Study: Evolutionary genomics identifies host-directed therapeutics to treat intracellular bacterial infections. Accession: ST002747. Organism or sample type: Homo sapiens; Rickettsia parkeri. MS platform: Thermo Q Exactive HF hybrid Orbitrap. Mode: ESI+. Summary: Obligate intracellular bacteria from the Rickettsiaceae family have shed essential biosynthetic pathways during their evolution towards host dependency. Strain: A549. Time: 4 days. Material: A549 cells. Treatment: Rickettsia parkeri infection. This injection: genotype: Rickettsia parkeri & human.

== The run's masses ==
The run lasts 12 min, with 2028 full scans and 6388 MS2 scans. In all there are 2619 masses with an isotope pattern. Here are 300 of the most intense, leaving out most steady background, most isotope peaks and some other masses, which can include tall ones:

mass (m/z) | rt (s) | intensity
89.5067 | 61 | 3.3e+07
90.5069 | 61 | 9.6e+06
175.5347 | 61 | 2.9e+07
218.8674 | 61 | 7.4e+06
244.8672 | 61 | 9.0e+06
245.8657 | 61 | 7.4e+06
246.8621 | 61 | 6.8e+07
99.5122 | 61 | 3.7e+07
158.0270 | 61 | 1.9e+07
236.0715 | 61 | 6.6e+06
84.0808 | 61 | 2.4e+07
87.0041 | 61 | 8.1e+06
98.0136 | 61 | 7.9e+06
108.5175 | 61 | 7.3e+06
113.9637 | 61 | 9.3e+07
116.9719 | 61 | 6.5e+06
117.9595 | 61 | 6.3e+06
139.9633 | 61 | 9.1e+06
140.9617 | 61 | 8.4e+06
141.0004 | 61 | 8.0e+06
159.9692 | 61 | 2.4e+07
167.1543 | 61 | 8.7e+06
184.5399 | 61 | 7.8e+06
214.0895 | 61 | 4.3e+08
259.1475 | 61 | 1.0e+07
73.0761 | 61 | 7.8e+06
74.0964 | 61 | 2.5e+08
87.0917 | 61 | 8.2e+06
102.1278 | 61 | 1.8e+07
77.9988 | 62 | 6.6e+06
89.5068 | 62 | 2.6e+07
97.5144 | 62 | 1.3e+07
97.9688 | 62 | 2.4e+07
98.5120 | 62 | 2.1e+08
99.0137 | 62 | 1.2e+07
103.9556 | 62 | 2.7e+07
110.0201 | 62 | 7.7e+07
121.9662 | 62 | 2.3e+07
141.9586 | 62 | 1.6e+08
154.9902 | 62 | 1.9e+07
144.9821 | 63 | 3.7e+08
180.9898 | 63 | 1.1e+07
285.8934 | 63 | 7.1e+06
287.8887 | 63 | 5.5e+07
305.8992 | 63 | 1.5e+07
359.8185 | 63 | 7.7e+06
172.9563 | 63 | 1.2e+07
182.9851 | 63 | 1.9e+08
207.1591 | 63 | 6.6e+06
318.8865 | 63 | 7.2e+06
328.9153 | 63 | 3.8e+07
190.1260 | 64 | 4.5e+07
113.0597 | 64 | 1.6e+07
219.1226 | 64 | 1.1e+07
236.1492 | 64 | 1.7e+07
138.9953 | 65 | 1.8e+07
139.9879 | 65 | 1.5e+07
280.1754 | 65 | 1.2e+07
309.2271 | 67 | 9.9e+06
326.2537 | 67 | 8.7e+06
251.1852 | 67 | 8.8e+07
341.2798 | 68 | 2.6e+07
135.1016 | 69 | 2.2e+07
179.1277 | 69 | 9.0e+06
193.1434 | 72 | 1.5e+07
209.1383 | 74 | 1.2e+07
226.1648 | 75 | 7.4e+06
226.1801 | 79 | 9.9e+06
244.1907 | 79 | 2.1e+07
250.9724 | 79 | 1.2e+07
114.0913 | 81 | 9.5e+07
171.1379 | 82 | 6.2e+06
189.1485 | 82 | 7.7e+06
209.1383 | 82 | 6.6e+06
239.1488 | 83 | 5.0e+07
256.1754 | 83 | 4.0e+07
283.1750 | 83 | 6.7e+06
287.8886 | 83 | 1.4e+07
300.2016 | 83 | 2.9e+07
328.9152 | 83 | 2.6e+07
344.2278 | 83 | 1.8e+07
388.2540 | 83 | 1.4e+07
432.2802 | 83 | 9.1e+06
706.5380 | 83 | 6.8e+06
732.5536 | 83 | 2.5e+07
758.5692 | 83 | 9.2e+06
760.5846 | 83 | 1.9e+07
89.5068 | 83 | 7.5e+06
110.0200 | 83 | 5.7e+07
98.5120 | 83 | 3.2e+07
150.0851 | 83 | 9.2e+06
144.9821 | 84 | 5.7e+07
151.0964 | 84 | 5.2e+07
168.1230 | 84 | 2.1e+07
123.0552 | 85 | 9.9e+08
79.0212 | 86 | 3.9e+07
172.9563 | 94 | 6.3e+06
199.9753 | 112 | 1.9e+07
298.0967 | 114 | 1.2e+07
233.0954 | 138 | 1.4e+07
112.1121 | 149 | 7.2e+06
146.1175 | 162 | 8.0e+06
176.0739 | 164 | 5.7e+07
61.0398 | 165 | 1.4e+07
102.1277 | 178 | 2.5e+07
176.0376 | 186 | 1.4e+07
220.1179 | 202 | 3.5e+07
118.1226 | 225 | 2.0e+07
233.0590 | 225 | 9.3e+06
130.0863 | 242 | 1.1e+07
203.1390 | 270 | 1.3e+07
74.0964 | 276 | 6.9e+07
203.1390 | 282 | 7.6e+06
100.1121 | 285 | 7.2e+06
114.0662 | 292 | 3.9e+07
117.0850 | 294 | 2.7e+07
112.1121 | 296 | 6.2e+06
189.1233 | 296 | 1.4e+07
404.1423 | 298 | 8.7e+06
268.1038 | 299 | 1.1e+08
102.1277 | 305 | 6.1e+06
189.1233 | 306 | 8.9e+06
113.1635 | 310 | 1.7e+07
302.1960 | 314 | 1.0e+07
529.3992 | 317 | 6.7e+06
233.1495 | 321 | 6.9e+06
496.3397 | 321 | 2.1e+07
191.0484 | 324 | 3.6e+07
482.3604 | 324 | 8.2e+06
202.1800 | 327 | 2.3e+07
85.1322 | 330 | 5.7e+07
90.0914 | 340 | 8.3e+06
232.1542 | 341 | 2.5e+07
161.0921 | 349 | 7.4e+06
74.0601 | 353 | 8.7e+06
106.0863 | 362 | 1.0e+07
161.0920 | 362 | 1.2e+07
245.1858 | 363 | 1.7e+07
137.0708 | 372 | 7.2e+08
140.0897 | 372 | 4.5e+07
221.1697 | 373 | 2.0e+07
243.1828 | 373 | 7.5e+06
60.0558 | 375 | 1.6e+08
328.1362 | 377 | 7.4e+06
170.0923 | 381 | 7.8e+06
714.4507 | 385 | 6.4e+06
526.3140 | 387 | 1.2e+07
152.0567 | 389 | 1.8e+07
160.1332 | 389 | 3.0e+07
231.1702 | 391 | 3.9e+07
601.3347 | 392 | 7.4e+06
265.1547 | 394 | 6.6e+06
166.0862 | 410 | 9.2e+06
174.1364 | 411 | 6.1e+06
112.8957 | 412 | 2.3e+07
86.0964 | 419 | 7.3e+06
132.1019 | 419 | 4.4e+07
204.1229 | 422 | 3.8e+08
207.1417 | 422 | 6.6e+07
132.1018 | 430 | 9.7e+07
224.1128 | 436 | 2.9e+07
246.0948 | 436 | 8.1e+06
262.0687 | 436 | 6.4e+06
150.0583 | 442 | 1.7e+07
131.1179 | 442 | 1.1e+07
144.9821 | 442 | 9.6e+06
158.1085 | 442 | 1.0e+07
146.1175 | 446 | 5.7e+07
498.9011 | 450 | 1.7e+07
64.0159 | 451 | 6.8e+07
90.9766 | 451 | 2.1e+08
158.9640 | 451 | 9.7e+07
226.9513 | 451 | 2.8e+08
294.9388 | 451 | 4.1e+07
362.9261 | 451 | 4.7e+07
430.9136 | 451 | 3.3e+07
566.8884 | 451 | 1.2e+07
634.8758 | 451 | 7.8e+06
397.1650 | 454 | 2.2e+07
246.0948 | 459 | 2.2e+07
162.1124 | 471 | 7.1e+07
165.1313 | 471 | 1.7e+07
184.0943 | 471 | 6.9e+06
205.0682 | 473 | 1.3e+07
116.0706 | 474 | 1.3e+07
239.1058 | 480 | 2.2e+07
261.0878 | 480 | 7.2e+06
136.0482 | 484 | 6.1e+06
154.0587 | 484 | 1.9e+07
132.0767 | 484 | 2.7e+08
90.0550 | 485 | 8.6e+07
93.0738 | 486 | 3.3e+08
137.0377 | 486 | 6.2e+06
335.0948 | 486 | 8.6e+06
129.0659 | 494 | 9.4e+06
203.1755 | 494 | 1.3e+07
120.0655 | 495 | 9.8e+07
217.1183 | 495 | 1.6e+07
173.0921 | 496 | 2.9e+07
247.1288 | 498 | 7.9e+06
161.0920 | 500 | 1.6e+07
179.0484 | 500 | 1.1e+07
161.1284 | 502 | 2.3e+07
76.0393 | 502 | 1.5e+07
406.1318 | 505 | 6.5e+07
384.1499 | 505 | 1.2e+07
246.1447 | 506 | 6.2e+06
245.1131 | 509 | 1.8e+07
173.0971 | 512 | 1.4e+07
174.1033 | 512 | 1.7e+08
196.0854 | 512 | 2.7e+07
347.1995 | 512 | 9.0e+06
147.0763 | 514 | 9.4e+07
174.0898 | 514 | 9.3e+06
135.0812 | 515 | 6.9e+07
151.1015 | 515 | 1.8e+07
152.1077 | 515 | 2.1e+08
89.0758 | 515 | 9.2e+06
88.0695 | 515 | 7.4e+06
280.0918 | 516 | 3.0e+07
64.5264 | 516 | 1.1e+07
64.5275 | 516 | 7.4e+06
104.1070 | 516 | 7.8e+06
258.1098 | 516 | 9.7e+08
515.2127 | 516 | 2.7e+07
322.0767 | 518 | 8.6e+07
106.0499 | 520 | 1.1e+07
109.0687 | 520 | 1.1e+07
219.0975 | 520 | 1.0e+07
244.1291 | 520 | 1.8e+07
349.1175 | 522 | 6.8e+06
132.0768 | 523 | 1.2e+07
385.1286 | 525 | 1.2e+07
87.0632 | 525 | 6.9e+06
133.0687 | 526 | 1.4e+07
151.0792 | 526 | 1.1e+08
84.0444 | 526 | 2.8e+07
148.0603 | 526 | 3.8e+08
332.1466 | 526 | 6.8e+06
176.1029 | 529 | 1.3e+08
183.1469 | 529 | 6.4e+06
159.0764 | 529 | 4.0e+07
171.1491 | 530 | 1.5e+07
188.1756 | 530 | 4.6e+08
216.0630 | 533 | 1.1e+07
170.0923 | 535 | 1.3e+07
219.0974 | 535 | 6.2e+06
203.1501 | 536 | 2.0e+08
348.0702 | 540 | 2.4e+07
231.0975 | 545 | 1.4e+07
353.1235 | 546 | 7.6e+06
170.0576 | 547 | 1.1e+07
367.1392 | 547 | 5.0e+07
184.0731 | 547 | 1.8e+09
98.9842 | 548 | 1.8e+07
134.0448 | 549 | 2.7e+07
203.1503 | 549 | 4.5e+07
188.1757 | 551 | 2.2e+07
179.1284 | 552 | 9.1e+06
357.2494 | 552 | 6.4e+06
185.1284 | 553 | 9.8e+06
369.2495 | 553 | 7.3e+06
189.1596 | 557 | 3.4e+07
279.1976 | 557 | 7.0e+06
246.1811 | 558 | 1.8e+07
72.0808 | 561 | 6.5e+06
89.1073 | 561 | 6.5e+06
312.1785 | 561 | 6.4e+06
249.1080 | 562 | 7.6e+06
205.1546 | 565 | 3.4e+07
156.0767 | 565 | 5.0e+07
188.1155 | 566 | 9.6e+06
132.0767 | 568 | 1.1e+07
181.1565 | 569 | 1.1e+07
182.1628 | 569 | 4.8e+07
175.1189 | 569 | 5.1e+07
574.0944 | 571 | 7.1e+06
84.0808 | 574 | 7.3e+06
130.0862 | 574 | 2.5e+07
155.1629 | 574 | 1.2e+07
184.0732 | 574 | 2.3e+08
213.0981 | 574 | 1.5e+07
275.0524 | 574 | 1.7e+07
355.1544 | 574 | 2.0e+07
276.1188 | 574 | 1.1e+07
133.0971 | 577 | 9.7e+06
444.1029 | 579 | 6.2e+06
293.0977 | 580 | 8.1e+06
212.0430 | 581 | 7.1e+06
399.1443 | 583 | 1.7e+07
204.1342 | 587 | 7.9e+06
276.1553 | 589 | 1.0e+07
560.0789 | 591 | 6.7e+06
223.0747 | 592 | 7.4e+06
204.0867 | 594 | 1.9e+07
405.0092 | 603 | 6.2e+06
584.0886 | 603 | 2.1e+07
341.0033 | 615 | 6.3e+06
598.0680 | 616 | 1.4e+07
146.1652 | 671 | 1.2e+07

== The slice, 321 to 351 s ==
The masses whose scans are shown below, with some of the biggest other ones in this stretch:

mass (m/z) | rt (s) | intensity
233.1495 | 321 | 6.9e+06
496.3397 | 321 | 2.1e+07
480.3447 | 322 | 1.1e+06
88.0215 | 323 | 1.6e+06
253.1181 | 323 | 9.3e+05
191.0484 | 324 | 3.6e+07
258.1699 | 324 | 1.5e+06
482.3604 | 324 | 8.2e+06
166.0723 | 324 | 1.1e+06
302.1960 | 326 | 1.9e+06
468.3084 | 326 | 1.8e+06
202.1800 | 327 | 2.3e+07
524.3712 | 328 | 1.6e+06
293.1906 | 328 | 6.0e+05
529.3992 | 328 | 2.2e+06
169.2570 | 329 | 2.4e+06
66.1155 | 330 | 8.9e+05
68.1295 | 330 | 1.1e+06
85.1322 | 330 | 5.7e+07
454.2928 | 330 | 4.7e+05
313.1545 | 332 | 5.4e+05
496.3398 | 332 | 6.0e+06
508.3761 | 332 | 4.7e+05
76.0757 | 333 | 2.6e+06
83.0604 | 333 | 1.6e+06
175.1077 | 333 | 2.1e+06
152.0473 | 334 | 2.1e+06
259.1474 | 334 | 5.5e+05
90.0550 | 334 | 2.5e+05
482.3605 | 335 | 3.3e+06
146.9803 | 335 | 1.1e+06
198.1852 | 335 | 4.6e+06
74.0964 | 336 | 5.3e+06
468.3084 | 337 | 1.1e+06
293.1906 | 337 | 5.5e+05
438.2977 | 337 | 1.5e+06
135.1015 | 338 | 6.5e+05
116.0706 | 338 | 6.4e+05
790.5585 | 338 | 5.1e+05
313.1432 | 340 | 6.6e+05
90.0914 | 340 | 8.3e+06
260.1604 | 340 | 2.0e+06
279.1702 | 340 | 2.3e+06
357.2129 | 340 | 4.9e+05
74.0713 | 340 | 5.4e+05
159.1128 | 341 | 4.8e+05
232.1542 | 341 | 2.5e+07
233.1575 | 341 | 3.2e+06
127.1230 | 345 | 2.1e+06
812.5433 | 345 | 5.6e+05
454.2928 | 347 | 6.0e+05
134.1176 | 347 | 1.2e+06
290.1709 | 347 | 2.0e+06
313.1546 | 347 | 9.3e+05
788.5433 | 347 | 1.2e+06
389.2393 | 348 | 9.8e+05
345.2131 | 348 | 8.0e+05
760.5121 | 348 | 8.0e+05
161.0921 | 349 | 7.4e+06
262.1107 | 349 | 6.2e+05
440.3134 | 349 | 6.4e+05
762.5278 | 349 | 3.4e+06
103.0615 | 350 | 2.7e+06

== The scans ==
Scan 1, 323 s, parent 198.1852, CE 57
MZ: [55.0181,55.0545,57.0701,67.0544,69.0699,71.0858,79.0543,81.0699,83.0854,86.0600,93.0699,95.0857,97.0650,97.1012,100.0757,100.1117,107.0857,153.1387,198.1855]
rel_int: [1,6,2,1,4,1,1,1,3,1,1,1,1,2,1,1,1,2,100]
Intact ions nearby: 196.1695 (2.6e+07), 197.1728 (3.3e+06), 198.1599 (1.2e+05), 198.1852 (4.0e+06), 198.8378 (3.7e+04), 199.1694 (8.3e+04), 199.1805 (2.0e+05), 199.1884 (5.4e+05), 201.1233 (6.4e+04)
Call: Composition C12H24NO+; not identified further.
Annotated peaks: 55.0181 C3H3O+; 55.0545 C4H7+; 57.0701 C4H9+; 67.0544 C5H7+; 69.0699 C5H9+; 71.0858 C5H11+; 79.0543 C6H7+; 81.0699 C6H9+; 83.0854 C6H11+; 86.0600 C4H8NO+; 93.0699 C7H9+; 95.0857 C7H11+; 97.0650 C6H9O+; 97.1012 C7H13+; 100.0757 C5H10NO+; 100.1117 C6H14N+; 107.0857 C8H11+; 198.1855 precursor
Possible structures (probability): Azacyclotridecan-2-one, O=C1CCCCCCCCCCCN1 as [M+H]+, p=0.45; 5-aminododecanoic acid, CCCCCCCC(N)CCCC(=O)O as [M+H-H2O]+, p=0.03; not listed, p=0.52

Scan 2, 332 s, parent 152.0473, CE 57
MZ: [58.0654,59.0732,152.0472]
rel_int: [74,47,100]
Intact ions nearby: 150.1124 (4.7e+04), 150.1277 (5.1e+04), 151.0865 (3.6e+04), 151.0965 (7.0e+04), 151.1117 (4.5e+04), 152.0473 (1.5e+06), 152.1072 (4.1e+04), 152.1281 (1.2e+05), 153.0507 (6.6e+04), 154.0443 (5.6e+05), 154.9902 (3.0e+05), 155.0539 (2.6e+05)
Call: [M+K]+ of C6H11NO; best candidate, uncertain: Caprolactam, OC1=NCCCCC1. Another ion of the same compound would help confirm this.
Annotated peaks: 58.0654 C3H8N+; 152.0472 precursor

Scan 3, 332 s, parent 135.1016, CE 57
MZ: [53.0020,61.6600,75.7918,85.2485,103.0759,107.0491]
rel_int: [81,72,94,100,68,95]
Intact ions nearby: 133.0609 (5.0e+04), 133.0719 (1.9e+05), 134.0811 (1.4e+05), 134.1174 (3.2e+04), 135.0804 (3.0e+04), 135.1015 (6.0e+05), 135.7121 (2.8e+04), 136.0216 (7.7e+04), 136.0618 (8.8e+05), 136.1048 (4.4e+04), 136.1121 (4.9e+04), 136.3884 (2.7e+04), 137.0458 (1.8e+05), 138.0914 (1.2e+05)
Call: C6H15O3+; most likely C6H14O3 as [M+H]+. No structure assigned. Some main peaks are unassigned, so the spectrum may be mixed.

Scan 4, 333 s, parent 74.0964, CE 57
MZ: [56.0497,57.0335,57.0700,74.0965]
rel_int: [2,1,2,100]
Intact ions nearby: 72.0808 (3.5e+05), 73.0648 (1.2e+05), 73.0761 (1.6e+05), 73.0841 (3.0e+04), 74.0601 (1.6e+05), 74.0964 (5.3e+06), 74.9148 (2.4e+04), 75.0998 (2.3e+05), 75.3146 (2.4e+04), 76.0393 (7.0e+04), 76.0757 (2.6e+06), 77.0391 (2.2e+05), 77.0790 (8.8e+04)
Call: Composition C4H12N+; not identified further. May be an in-source fragment.

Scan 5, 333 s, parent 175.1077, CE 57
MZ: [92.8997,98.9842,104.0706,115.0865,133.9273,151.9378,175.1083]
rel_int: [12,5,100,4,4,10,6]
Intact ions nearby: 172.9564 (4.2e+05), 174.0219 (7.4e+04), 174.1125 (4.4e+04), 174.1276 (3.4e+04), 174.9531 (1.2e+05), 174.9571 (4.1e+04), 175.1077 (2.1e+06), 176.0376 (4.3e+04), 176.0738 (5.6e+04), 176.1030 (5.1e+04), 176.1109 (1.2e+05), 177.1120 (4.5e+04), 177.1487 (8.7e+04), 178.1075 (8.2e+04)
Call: Tentatively methyl (2S)-2-[[(2S)-2-aminopropanoyl]amino]propanoate, COC(=O)C(C)NC(=O)C(C)N or a related isomer (C7H14N2O3, [M+H]+). Class: Carboxylic acids and derivatives.
Annotated peaks: 104.0706 C4H10NO2+; 115.0865 C5H11N2O+; 175.1083 precursor

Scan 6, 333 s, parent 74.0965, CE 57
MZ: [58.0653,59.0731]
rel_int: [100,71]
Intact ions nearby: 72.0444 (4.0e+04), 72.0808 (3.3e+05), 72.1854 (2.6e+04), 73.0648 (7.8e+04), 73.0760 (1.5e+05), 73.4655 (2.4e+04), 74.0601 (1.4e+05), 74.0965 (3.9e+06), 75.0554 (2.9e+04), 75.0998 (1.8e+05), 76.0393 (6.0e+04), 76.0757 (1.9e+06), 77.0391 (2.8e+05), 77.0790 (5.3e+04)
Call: Composition C4H12N+; not identified further. Class: Organonitrogen compounds. May be an in-source fragment.
Annotated peaks: 58.0653 C3H8N+

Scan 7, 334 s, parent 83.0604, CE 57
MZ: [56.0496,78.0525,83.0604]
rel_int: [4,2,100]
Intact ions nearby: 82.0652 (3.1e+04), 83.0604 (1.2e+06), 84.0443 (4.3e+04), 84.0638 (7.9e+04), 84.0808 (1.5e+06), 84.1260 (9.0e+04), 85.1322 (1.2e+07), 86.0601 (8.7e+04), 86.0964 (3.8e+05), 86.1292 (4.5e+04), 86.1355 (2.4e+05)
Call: Composition C4H7N2+; not identified further. A better scan would help confirm this.
Annotated peaks: 56.0496 C3H6N+; 83.0604 precursor
Possible structures for C4H6N2 [M+H]+ (probability): Fomepizole, Cc1cn[nH]c1, p=0.19; 1-Methylimidazole, Cn1ccnc1, p=0.05; not listed, p=0.76

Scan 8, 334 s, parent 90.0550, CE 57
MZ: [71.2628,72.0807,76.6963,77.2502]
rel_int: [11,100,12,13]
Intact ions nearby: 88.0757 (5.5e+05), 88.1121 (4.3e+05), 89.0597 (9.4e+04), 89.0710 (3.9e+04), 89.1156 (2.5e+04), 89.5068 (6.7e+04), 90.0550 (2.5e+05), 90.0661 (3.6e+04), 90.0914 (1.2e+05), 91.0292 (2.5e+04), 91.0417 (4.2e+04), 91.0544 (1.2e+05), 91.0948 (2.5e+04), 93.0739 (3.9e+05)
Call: Composition C3H8NO2+; not identified further. A better scan would help confirm this. Some main peaks are unassigned, so the spectrum may be mixed.

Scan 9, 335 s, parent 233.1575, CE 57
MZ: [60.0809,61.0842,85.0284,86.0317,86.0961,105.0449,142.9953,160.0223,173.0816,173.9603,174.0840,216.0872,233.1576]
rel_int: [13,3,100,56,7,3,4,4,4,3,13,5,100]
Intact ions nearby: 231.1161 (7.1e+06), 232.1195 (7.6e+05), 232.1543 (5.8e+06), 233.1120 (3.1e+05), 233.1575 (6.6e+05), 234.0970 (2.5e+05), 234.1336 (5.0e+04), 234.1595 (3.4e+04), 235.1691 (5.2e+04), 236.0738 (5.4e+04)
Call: Composition C11H22NO4+; not identified further. Class: Fatty Acyls. The selected precursor is its M+1 isotope peak.

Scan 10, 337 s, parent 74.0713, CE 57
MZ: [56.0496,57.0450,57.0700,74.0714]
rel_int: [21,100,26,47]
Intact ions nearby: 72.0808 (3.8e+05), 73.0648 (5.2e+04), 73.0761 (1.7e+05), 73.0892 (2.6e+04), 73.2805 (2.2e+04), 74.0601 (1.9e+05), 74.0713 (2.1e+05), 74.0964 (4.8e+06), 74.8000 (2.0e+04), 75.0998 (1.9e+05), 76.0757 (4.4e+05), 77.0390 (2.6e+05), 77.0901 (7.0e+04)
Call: C2H8N3+; most likely C2H7N3 as [M+H]+. No structure assigned. The spectrum may be mixed.
Annotated peaks: 57.0450 C2H5N2+; 74.0714 precursor

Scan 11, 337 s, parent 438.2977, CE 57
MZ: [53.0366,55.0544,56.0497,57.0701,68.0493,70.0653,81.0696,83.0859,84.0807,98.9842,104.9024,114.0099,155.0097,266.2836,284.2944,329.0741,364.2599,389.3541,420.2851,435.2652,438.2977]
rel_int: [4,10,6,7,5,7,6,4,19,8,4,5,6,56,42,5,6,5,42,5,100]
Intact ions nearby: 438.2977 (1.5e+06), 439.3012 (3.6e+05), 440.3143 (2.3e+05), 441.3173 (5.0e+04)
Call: C21H45NO6P+; most likely C21H44NO6P as [M+H]+. No structure assigned. Class: Glycerophospholipids.
Annotated peaks: 55.0544 C4H7+; 56.0497 C3H6N+; 57.0701 C4H9+; 68.0493 C4H6N+; 70.0653 C4H8N+; 81.0696 C6H9+; 83.0859 C6H11+; 84.0807 C5H10N+; 98.9842 H4O4P+; 155.0097 C3H8O5P+; 266.2836 C18H36N+; 284.2944 C18H38NO+; 438.2977 precursor
Possible structures for C21H44NO6P [M+H]+ (probability): CCCCCCCCCCCCCCC=CNCCOP(=O)(O)OCC(O)CO (in silico), p=0.06; CCCCCCCCCCCCCCC=COCC(CO)OP(=O)(O)OCCN, p=0.05; not listed, p=0.89

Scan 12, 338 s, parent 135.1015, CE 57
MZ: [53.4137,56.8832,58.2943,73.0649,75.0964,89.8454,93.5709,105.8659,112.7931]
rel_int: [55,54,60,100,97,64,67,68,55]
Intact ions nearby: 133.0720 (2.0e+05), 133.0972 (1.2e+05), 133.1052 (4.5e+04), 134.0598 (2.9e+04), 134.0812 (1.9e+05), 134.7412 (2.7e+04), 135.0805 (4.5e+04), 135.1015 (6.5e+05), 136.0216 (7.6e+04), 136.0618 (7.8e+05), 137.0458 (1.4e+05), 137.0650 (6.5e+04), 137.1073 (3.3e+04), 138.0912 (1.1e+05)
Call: C6H15O3+; most likely C6H14O3 as [M+H]+. No structure assigned. Some main peaks are unassigned, so the spectrum may be mixed.

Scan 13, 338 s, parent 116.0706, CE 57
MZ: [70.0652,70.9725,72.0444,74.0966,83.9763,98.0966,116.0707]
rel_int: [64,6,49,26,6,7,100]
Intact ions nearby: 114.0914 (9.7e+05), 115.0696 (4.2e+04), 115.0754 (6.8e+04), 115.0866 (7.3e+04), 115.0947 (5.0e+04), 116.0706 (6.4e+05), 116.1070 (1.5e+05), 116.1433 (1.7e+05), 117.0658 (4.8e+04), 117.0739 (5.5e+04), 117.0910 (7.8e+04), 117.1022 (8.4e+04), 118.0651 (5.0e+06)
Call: [M+H]+ of C5H9NO2, probably Proline, O=C(O)C1CCCN1. Class: Carboxylic acids and derivatives.
Annotated peaks: 70.0652 C4H8N+ pyrrolinium (proline/pyrrolidine immonium); 72.0444 C3H6NO+; 116.0707 precursor
Possible structures for C5H9NO2 [M+H]+ (probability): Proline, O=C(O)C1CCCN1, p=0.73; not listed, p=0.27

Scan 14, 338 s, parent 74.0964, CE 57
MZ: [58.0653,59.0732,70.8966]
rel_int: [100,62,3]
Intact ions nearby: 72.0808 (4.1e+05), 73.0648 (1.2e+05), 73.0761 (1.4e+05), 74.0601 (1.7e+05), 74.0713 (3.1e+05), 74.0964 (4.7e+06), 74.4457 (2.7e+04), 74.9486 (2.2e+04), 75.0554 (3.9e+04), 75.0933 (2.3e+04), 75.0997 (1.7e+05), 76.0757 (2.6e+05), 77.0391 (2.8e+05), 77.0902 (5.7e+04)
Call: Composition C4H12N+; not identified further. Class: Organonitrogen compounds. May be an in-source fragment.
Annotated peaks: 58.0653 C3H8N+

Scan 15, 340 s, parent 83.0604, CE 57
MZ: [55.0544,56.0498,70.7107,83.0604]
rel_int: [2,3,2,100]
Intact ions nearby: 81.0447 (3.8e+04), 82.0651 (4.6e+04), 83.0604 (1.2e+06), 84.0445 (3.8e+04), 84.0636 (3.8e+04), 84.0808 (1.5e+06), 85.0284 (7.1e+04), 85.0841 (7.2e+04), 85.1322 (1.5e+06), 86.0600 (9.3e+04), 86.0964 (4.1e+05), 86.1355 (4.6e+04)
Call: C4H7N2+; most likely C4H6N2 as [M+H]+. No structure assigned.

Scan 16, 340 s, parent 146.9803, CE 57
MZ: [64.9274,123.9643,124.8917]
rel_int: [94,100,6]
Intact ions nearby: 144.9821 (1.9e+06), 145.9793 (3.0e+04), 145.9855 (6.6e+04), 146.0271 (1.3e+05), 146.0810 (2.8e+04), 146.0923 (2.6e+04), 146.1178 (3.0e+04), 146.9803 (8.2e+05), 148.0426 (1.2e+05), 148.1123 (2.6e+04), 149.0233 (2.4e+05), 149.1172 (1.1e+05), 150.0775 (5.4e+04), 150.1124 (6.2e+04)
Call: Reads as inorganic or metal-containing ion. A better scan would help confirm this.

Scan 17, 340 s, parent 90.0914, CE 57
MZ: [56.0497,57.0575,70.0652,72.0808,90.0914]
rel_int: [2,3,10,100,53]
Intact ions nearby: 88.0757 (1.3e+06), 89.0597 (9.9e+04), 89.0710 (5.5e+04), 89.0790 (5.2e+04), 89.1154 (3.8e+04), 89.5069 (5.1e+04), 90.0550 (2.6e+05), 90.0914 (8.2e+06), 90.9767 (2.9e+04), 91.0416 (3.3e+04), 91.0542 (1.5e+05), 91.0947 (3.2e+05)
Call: [M+H]+ of C4H11NO, probably Dimethylethanolamine, CN(C)CCO. Class: Organonitrogen compounds.
Annotated peaks: 72.0808 C4H10N+; 90.0914 precursor
Possible structures for C4H11NO [M+H]+ (probability): Dimethylethanolamine, CN(C)CCO, p=0.77; not listed, p=0.23

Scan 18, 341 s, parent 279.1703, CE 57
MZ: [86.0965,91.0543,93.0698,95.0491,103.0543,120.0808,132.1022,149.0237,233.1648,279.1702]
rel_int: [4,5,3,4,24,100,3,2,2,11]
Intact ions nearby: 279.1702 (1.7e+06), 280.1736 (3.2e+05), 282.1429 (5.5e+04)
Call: Tentatively 2-[[(2S)-2-amino-3-phenylpropanoyl]amino]hexanoic acid, CCCCC(NC(=O)C(N)Cc1ccccc1)C(=O)O or a related isomer (C15H22N2O3, [M+H]+). Class: Carboxylic acids and derivatives.
Annotated peaks: 86.0965 C5H12N+; 91.0543 C7H7+; 103.0543 C8H7+; 120.0808 C8H10N+; 279.1702 precursor

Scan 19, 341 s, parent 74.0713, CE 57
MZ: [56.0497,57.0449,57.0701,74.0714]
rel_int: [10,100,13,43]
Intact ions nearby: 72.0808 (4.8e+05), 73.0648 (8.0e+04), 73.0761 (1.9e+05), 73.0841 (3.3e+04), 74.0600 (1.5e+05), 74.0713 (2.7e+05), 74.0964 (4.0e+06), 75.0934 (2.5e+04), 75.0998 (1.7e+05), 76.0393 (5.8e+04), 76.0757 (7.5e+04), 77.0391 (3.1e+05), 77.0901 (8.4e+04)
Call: C2H8N3+; most likely C2H7N3 as [M+H]+. No structure assigned. The spectrum may be mixed.
Annotated peaks: 57.0449 C2H5N2+; 74.0714 precursor

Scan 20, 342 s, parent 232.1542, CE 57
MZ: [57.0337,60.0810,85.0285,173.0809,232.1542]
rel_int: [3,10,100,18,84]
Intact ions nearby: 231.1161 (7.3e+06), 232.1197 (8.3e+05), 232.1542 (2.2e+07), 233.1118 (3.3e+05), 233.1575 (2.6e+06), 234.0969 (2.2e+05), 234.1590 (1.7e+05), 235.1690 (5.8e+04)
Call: CAR 4:0, C11H22NO4, [M]+ (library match). Class: acylcarnitine.
Annotated peaks: 60.0810 C3H10N+; 85.0285 C4H5O2+; 173.0809 C8H13O4+; 232.1542 precursor

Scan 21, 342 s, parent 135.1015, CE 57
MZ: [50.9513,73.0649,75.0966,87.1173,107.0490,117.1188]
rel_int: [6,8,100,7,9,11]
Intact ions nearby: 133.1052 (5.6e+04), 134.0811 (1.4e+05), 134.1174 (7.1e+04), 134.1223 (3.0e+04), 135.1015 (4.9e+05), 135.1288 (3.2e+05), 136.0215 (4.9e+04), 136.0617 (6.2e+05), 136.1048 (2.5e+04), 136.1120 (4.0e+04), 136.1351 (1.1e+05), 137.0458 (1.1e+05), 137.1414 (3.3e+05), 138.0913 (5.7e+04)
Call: C6H15O3+; most likely C6H14O3 as [M+H]+. No structure assigned. Some main peaks are unassigned, so the spectrum may be mixed.

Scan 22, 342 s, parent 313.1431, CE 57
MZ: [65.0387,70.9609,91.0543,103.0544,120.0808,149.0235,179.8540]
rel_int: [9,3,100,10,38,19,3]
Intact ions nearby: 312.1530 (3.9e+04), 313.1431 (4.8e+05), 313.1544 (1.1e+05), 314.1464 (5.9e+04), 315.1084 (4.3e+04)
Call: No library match. No formula scored well. Fragments with one fitting formula: 120.0808 C8H10N+, 103.0544 C8H7+, 91.0543 C7H7+, 65.0387 C5H5+. Possible markers: 120.0808 (phenylalanine immonium), 91.0543 (benzyl or tropylium).

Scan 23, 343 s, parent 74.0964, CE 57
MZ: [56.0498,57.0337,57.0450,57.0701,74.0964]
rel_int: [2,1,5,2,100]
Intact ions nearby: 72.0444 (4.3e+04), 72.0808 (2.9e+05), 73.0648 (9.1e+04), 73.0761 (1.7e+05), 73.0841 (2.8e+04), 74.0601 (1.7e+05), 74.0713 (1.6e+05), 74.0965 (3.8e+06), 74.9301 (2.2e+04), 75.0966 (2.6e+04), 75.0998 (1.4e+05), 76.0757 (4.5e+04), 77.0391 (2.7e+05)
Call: Composition C4H12N+; not identified further. May be an in-source fragment.

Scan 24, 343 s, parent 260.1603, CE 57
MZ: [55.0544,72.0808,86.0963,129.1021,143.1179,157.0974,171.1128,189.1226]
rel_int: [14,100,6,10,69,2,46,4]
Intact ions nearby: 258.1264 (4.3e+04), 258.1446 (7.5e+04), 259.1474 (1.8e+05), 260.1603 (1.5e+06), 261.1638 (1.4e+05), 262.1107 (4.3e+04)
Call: Tentatively Val-Ala-Ala, CC(NC(=O)C(C)NC(=O)C(N)C(C)C)C(=O)O or a related isomer (C11H21N3O4, [M+H]+). Class: Polypeptides.
Annotated peaks: 55.0544 C4H7+; 72.0808 C4H10N+; 86.0963 C5H12N+; 129.1021 C6H13N2O+; 143.1179 C7H15N2O+; 171.1128 C8H15N2O2+; 189.1226 C8H17N2O3+

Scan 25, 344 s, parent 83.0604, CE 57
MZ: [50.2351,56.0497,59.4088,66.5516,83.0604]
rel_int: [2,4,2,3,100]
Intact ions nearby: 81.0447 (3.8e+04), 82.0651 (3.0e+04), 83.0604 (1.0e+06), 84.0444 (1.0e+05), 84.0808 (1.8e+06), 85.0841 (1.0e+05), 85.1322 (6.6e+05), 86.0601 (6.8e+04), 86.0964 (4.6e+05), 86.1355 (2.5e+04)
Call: Composition C4H7N2+; not identified further. A better scan would help confirm this.

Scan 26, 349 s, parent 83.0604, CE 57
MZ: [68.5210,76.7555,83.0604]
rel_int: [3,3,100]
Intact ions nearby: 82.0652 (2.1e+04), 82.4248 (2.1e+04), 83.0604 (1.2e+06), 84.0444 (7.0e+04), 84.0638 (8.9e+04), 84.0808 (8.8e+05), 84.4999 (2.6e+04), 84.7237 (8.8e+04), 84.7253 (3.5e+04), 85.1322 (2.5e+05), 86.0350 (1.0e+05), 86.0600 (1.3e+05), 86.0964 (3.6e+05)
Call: Composition C4H7N2+; not identified further. A better scan would help confirm this.

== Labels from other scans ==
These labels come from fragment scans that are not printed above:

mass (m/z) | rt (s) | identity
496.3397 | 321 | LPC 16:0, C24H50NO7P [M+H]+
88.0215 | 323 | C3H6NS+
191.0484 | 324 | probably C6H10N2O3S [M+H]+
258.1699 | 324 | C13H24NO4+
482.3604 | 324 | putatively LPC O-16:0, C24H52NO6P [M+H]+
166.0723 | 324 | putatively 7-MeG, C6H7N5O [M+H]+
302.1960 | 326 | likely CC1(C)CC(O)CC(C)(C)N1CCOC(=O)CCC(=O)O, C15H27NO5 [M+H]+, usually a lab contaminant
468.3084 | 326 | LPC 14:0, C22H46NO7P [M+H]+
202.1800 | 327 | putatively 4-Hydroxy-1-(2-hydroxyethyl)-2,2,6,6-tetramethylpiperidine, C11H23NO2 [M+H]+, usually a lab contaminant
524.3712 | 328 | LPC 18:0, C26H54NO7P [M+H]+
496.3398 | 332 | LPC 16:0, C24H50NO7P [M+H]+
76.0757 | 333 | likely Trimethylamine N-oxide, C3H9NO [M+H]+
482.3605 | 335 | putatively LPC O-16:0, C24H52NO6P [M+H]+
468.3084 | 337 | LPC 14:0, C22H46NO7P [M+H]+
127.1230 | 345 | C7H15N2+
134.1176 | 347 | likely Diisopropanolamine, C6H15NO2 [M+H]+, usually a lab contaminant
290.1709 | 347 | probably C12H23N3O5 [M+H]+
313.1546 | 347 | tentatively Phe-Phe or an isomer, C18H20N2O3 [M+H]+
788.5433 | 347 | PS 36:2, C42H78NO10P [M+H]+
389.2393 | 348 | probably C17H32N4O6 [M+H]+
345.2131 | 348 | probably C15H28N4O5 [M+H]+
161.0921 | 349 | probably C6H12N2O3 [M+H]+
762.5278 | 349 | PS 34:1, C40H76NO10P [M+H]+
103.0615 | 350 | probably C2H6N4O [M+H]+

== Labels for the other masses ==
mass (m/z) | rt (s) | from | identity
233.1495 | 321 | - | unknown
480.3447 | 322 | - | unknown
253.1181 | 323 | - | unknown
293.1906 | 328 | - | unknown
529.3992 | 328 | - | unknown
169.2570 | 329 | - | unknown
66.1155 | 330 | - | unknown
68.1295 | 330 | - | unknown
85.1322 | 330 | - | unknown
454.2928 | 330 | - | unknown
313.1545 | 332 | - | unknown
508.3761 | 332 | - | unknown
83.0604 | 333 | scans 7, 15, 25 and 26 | probably C4H6N2 [M+H]+
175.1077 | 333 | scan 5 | tentatively methyl (2S)-2-[[(2S)-2-aminopropanoyl]amino]propanoate or an isomer, C7H14N2O3 [M+H]+
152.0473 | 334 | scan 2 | tentatively Caprolactam, C6H11NO [M+K]+, usually a lab contaminant
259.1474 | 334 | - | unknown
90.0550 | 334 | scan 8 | probably C3H8NO2+ (the spectrum may be mixed)
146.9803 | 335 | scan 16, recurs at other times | probably an inorganic or metal-containing ion (perhaps background, or a peak's tail)
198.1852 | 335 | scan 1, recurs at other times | C12H24NO+ (perhaps background, or a peak's tail)
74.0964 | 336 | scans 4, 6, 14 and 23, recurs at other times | probably C4H12N+ (perhaps background, or a peak's tail)
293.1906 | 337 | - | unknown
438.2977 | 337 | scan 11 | probably C21H44NO6P [M+H]+
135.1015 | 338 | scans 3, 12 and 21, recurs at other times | probably C6H14O3 [M+H]+ (the spectrum may be mixed) (perhaps background, or a peak's tail)
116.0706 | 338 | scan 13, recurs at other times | likely Proline, C5H9NO2 [M+H]+ (perhaps background, or a peak's tail)
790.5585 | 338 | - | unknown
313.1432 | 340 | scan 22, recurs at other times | unknown (perhaps background, or a peak's tail)
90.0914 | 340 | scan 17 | likely Dimethylethanolamine, C4H11NO [M+H]+
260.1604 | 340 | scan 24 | tentatively Val-Ala-Ala or an isomer, C11H21N3O4 [M+H]+
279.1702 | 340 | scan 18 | tentatively 2-[[(2S)-2-amino-3-phenylpropanoyl]amino]hexanoic acid or an isomer, C15H22N2O3 [M+H]+
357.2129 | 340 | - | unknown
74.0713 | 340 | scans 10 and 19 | probably C2H7N3 [M+H]+ (the spectrum may be mixed)
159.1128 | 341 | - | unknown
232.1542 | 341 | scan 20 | putatively CAR 4:0, C11H22NO4 [M]+
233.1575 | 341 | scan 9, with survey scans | probably an isotope peak of 232.1542
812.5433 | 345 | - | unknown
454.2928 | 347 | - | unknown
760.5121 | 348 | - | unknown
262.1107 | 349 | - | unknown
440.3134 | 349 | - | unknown